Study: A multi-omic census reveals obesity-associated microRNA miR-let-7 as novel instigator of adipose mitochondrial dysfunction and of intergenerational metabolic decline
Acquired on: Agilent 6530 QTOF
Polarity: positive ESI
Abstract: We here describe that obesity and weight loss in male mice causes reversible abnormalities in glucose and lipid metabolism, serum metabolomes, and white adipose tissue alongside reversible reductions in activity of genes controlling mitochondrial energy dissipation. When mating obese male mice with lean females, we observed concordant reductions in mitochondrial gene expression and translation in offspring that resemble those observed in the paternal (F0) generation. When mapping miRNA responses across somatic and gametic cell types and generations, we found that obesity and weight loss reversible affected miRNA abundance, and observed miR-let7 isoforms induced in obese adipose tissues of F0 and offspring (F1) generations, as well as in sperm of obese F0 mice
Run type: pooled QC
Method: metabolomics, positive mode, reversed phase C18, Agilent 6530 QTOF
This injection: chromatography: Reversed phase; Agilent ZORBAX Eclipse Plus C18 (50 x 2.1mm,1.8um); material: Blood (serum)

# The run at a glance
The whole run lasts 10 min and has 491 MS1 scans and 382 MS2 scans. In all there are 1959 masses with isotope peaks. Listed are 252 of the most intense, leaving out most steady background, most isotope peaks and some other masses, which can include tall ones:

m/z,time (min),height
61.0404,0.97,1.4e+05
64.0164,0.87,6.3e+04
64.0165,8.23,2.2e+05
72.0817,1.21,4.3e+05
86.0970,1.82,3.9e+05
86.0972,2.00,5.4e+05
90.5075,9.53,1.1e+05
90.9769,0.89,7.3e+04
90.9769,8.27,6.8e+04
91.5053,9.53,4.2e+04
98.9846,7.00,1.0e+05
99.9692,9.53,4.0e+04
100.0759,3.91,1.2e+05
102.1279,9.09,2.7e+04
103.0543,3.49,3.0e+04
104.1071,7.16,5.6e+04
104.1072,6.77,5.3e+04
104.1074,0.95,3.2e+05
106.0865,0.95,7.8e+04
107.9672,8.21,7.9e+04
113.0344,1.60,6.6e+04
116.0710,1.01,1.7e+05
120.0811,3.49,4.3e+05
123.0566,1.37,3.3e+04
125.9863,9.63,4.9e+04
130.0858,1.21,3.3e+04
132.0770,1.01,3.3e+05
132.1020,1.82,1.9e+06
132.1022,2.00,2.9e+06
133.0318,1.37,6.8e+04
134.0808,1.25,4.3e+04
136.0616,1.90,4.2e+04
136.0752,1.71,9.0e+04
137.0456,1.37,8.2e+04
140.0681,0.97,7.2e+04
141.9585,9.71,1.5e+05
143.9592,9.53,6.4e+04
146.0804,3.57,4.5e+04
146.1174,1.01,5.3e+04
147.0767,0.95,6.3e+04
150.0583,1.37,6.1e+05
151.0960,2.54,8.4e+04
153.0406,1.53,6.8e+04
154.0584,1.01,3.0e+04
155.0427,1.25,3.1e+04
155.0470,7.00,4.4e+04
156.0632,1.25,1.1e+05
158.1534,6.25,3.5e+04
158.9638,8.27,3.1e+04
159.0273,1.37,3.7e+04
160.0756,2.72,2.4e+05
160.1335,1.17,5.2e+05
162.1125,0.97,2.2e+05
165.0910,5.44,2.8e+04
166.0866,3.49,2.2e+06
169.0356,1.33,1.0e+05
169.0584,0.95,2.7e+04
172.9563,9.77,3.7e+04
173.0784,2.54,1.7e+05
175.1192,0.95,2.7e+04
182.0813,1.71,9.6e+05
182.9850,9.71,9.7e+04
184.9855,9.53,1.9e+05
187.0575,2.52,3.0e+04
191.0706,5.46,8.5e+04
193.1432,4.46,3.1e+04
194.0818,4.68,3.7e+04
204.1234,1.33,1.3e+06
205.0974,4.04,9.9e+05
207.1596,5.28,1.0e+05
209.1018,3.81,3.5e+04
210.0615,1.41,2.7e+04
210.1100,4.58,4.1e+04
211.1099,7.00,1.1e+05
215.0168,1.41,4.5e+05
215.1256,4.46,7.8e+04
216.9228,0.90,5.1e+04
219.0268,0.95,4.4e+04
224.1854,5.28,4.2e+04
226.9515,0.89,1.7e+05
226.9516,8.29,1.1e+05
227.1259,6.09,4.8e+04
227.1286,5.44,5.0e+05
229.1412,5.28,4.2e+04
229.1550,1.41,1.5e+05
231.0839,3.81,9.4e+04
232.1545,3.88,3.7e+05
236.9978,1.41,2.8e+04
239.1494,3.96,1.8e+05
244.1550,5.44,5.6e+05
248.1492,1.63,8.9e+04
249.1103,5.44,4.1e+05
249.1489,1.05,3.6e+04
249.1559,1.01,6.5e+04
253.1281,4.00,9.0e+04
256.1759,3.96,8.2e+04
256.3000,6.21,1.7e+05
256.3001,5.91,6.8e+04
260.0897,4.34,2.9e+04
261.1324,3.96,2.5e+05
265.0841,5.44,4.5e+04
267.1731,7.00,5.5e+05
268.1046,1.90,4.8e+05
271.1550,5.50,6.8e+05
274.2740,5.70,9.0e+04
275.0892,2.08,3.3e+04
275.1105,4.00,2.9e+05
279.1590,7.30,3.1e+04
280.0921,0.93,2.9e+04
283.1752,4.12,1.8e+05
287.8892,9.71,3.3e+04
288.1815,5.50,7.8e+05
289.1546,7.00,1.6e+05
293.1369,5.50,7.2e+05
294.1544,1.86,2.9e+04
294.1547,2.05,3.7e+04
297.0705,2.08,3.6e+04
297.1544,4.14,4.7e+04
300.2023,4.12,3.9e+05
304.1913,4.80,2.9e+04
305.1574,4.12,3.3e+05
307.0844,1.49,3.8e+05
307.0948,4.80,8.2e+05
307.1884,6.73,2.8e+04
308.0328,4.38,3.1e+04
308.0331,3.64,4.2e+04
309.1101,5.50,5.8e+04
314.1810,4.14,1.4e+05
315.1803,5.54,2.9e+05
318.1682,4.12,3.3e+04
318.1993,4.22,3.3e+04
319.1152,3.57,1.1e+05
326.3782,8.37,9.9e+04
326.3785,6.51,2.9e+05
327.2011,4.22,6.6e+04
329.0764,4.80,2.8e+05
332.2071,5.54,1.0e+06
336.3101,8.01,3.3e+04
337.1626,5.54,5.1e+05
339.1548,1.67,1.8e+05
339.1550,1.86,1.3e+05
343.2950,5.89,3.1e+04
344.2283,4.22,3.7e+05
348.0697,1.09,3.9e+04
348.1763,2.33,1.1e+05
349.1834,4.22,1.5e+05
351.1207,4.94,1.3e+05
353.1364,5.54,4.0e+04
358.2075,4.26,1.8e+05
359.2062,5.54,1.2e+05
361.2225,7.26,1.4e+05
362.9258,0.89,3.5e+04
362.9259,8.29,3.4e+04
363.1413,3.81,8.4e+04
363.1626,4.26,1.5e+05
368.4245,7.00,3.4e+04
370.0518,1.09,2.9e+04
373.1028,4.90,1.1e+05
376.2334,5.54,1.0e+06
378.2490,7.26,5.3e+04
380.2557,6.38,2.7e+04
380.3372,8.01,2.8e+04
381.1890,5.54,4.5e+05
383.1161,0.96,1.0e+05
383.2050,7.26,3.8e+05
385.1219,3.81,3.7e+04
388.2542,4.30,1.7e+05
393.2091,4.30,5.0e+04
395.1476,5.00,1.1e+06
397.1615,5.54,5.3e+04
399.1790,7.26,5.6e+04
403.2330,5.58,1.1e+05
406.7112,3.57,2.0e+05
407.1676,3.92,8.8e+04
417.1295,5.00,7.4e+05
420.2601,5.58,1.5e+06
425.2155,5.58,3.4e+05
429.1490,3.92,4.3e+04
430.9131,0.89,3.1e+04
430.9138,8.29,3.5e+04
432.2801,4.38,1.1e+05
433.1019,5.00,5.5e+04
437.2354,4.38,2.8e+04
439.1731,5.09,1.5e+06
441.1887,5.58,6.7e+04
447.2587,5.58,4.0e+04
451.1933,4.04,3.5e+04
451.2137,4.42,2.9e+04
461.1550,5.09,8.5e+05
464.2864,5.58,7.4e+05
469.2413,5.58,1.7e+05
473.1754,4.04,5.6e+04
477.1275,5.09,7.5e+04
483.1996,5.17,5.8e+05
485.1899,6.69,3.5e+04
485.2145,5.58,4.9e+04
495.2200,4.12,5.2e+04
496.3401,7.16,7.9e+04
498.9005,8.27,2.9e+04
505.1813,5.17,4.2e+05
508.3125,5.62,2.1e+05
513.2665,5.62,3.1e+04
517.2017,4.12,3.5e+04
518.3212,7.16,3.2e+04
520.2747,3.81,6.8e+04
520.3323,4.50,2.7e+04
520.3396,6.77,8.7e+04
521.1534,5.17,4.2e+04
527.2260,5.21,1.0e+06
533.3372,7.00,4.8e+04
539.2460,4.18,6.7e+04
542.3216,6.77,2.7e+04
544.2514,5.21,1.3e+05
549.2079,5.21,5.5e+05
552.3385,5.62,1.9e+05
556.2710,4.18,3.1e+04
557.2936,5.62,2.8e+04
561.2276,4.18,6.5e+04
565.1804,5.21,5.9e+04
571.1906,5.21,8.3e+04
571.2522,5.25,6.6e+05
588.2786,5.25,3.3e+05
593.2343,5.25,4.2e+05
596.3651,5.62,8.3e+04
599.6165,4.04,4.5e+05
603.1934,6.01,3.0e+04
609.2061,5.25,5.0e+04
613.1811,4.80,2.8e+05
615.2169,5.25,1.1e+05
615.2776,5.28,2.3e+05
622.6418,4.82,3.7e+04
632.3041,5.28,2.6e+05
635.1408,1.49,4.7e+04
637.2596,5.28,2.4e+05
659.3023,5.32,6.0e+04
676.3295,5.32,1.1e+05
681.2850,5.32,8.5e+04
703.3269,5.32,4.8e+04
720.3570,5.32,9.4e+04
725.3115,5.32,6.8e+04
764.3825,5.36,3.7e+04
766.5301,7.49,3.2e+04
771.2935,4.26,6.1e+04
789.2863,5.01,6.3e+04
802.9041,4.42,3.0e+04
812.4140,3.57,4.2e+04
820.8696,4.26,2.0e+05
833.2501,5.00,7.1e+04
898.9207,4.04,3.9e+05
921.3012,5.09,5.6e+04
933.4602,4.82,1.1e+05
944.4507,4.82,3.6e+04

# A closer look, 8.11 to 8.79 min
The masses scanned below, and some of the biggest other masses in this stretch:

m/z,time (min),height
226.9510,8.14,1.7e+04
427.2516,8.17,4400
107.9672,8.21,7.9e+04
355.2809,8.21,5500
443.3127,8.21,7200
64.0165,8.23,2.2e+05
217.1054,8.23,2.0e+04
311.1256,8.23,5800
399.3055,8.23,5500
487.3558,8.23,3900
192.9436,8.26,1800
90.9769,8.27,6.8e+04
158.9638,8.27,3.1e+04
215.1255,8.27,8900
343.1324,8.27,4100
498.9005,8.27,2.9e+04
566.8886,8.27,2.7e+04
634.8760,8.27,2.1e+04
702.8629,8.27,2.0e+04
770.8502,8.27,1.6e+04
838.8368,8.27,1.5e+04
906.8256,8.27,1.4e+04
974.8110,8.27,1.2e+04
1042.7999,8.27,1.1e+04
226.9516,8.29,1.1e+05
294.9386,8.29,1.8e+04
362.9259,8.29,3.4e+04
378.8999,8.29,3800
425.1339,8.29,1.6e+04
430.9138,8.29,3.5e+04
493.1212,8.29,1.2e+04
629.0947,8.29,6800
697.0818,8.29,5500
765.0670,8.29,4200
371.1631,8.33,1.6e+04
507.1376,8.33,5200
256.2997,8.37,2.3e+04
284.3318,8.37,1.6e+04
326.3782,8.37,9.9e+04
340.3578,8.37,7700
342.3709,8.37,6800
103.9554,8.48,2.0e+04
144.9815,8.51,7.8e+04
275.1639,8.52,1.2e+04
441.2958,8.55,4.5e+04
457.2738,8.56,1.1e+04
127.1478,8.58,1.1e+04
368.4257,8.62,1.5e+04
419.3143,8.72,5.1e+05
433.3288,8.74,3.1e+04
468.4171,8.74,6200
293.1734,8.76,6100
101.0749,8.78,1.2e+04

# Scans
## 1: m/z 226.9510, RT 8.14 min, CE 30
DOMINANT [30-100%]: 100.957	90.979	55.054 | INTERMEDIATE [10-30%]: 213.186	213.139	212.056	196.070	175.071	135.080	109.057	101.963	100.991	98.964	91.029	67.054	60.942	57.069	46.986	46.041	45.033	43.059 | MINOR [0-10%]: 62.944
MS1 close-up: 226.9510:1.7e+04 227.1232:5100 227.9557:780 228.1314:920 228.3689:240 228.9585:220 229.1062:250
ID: Unknown.

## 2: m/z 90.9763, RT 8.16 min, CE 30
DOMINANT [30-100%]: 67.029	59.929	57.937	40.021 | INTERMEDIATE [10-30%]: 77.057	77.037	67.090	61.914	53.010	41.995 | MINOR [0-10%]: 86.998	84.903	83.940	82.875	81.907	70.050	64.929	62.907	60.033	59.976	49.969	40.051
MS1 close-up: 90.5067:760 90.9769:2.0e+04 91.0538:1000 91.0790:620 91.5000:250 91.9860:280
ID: Not annotated.

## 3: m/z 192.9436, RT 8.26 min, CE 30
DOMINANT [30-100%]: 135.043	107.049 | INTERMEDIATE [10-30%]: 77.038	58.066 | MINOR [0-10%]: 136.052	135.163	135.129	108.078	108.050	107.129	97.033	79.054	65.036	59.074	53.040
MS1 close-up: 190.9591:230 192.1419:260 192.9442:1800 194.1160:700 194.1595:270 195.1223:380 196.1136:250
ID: Unknown.

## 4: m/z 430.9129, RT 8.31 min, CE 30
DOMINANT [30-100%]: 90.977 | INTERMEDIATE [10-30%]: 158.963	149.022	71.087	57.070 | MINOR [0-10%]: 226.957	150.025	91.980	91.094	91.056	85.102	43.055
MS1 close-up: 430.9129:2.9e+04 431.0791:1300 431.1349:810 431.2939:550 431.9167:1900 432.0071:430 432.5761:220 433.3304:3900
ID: Likely salt cluster ion. Confidence 0.84.

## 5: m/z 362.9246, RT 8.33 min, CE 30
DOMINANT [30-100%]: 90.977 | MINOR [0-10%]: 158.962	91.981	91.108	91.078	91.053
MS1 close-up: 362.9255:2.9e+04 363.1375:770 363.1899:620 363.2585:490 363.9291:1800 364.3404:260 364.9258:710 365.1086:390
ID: Likely salt cluster ion. Confidence 0.80.

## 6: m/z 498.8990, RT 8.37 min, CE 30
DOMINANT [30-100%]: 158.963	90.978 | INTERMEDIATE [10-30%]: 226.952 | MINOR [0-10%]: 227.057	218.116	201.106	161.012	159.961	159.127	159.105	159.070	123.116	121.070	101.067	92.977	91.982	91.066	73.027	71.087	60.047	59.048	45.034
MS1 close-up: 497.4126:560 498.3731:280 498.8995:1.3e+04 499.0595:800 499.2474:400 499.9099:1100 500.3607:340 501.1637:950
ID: Likely salt cluster ion. Confidence 0.96.

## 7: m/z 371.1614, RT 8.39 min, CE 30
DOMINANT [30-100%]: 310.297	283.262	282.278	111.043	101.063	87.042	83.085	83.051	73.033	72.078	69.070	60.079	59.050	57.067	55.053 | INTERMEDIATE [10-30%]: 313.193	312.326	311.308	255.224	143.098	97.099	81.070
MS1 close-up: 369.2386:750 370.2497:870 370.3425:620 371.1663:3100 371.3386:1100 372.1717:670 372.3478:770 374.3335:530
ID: Small ions: 83.085 C6H11+, 81.070 C6H9+, 69.070 C5H9+.

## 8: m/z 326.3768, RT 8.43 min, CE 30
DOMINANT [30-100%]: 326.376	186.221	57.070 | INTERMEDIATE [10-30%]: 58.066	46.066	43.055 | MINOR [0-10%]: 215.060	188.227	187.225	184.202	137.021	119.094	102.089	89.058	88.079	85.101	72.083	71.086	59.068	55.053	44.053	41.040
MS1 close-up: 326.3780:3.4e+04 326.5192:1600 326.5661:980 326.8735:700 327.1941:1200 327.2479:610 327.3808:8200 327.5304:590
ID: Small ions: 85.101 C6H13+, 71.086 C5H11+, 57.070 C4H9+, 46.066 C2H8N+.

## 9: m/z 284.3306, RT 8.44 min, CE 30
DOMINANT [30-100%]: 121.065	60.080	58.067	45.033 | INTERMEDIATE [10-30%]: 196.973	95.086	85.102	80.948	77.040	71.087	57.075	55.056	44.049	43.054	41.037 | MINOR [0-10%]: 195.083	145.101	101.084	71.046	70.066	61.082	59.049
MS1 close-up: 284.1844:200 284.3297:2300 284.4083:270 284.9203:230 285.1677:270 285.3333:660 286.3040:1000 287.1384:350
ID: Tentative composition C19H42N+. This spectrum alone may not be enough to confirm it.

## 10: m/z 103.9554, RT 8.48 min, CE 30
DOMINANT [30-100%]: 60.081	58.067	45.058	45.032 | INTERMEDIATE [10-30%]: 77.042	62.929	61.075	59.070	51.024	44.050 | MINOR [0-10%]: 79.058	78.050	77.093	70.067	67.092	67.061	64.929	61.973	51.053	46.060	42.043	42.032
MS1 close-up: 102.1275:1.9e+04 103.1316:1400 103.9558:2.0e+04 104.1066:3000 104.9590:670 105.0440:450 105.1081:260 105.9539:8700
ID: No annotation.

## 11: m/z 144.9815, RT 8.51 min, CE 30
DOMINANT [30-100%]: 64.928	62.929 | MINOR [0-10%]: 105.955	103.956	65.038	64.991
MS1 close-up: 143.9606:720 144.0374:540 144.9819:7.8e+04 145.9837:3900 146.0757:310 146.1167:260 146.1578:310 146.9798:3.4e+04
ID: Likely inorganic or metal-containing ion. Confidence 0.80.

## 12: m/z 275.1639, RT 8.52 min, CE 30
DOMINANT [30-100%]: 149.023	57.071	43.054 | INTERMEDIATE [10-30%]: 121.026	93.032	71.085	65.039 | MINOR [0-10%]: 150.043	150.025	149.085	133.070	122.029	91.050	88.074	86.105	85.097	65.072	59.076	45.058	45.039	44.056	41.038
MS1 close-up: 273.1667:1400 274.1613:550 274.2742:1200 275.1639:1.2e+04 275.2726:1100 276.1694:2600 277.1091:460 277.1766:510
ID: Tentative composition C17H23O3+. Confidence 0.88. Likely class: Benzene and substituted derivatives.
Candidates for C17H24O4 [M+H-H2O]+, with the chance of each: 2-(3,5,5-trimethylhexoxycarbonyl)benzoic acid, CC(CCOC(=O)c1ccccc1C(=O)O)CC(C)(C)C 17%; monoisononyl phthalate, CC(C)CCCCCCOC(=O)c1ccccc1C(=O)O 17%; 2-nonoxycarbonylbenzoic acid, CCCCCCCCCOC(=O)c1ccccc1C(=O)O 6%; not listed 60%
Assigned peaks: 149.023 = C8H5O3+; 71.085 = C5H11+; 65.039 = C5H5+; 57.071 = C4H9+; 43.054 = C3H7+; 41.038 = C3H5+

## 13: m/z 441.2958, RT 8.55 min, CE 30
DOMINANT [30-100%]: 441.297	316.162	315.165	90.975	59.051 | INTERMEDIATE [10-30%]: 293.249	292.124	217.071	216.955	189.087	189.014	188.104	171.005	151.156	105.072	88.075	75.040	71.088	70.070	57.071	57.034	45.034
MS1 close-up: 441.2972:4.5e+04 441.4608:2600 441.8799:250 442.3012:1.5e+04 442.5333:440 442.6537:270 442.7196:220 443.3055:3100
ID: The ion is C26H42NaO4+. Another ion of the same compound would help confirm this.

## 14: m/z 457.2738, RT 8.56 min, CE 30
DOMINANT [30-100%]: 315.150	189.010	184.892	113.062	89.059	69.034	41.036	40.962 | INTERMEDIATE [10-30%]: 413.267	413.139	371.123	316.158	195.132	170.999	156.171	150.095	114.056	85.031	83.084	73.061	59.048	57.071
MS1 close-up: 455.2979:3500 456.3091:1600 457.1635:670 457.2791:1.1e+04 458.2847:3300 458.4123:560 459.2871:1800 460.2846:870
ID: Small ions: 89.059 C4H9O2+, 69.034 C4H5O+. Possible markers: 89.059 (polyethylene glycol unit).

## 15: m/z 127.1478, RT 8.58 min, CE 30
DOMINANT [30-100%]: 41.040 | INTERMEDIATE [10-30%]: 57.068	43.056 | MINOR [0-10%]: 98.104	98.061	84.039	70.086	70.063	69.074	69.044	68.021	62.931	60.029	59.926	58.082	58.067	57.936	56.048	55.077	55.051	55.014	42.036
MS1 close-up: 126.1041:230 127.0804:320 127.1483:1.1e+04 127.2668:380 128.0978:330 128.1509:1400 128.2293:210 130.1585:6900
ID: The ion is C9H19+.

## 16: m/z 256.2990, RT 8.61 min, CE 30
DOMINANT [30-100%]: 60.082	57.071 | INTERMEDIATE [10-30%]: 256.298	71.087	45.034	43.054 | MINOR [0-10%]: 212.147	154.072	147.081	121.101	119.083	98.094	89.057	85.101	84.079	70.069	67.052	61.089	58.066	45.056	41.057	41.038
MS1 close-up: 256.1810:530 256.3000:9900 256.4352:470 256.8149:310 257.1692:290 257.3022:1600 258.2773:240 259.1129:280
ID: Small ions: 57.071 C4H9+, 45.034 C2H5O+, 43.054 C3H7+.

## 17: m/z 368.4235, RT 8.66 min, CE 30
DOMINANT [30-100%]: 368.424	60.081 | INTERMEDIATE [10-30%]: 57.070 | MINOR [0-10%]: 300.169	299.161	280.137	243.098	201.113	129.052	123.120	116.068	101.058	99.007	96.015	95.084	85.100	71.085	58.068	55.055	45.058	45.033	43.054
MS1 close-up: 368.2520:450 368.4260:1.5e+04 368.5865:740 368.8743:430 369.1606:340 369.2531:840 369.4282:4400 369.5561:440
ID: Likely docosyl(trimethyl)azanium, CCCCCCCCCCCCCCCCCCCCCC[N+](C)(C)C or a close isomer (C25H54N, [M]+). Confidence 0.75.
Assigned peaks: 368.424 = C25H54N+ (precursor); 71.085 = C5H11+; 60.081 = C3H10N+; 57.070 = C4H9+; 55.055 = C4H7+; 43.054 = C3H7+

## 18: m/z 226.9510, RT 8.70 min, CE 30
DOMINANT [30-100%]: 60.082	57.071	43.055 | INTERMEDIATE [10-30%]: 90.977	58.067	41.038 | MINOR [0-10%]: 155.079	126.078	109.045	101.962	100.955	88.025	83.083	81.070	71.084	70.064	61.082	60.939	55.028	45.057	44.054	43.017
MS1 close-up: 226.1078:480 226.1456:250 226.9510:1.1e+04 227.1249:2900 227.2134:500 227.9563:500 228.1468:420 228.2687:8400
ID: No annotation.

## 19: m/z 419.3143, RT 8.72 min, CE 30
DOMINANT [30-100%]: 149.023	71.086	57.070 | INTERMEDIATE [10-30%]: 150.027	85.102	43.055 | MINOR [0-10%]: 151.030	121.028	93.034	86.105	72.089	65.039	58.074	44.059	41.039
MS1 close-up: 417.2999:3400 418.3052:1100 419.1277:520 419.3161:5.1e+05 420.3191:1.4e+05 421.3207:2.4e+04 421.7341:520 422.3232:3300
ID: Neutral formula C26H42O4 ([M+H]+); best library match Bis(3,5,5-trimethylhexyl) phthalate, SMILES CC(CCOC(=O)c1ccccc1C(=O)OCCC(C)CC(C)(C)C)CC(C)(C)C. A positional isomer or stereoisomer could give the same spectrum.
Assigned peaks: 149.023 = C8H5O3+; 121.028 = C7H5O2+; 93.034 = C6H5O+; 85.102 = C6H13+; 71.086 = C5H11+; 65.039 = C5H5+; 57.070 = C4H9+; 43.055 = C3H7+; 41.039 = C3H5+

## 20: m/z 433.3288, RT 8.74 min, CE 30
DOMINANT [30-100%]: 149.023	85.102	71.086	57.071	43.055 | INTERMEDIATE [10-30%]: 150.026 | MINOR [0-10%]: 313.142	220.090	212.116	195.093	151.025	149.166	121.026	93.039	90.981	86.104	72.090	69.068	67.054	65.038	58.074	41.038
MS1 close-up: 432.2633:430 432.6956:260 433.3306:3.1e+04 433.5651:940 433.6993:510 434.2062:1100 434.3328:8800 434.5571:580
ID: C27H45O4+; most likely C27H44O4 as [M+H]+. No structure assigned. Confidence 0.89.
Candidates for C27H44O4 [M+H]+, with the chance of each: CC(C)CCCCCCCOC(=O)c1ccccc1C(=O)OCCCCCCC(C)C 14%; 2-O-decyl 1-O-nonyl benzene-1,2-dicarboxylate, CCCCCCCCCCOC(=O)c1ccccc1C(=O)OCCCCCCCCC 9%; not listed 77%
Assigned peaks: 149.023 = C8H5O3+; 85.102 = C6H13+; 71.086 = C5H11+; 57.071 = C4H9+; 43.055 = C3H7+

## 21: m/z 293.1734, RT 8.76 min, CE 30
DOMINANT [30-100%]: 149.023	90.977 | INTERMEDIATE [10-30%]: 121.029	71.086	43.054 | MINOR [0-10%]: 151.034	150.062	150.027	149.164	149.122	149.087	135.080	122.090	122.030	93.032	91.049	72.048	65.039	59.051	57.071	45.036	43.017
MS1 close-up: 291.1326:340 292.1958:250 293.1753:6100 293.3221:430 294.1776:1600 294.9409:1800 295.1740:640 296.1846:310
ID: Tentative composition C17H25O4+. This spectrum alone may not be enough to confirm it. Confidence 0.74.
Candidates for C17H24O4 [M+H]+, with the chance of each: monoisononyl phthalate, CC(C)CCCCCCOC(=O)c1ccccc1C(=O)O 9%; 1-O-butyl 2-O-pentyl benzene-1,2-dicarboxylate, CCCCCOC(=O)c1ccccc1C(=O)OCCCC 5%; 2-nonoxycarbonylbenzoic acid, CCCCCCCCCOC(=O)c1ccccc1C(=O)O 3%; not listed 83%
Assigned peaks: 149.023 = C8H5O3+; 121.029 = C7H5O2+; 71.086 = C5H11+; 65.039 = C5H5+; 43.054 = C3H7+

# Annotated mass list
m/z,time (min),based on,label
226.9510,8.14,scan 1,unassigned
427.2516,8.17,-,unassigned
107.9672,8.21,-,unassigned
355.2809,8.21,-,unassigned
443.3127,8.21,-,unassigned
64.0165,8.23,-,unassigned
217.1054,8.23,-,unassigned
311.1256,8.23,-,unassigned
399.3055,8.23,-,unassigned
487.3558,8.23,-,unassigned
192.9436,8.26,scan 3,unassigned
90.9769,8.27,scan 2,unassigned
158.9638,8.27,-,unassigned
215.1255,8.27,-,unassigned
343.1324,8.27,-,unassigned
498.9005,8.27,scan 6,probably a salt cluster ion
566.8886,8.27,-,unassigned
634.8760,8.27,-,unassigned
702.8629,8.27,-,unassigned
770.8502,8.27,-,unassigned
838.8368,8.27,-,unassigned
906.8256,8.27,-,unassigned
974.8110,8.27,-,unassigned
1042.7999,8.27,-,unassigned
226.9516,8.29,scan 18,unassigned
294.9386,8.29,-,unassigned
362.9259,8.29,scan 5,probably a salt cluster ion
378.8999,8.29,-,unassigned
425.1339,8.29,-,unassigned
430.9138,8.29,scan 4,probably a salt cluster ion
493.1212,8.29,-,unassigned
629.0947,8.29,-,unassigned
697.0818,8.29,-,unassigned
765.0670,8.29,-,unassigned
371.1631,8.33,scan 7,unassigned
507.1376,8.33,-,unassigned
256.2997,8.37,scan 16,unassigned
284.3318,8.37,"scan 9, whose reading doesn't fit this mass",unassigned
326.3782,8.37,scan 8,unassigned
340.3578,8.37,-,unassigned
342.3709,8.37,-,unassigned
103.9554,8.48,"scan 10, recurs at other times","unassigned (perhaps background, or a peak's tail)"
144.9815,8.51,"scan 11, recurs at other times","probably an inorganic or metal-containing ion (perhaps background, or a peak's tail)"
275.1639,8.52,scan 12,tentatively C17H23O3+
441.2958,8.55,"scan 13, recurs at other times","probably C26H42NaO4+ (perhaps background, or a peak's tail)"
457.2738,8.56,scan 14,unassigned
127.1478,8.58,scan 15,probably C9H19+
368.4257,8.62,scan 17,"likely docosyl(trimethyl)azanium or an isomer, C25H54N [M]+, usually a lab contaminant"
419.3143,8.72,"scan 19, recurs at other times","putatively Bis(3,5,5-trimethylhexyl) phthalate or an isomer, C26H42O4 [M+H]+, usually a lab contaminant (perhaps background, or a peak's tail)"
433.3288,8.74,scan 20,probably C27H44O4 [M+H]+
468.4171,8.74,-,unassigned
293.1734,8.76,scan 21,tentatively C17H25O4+
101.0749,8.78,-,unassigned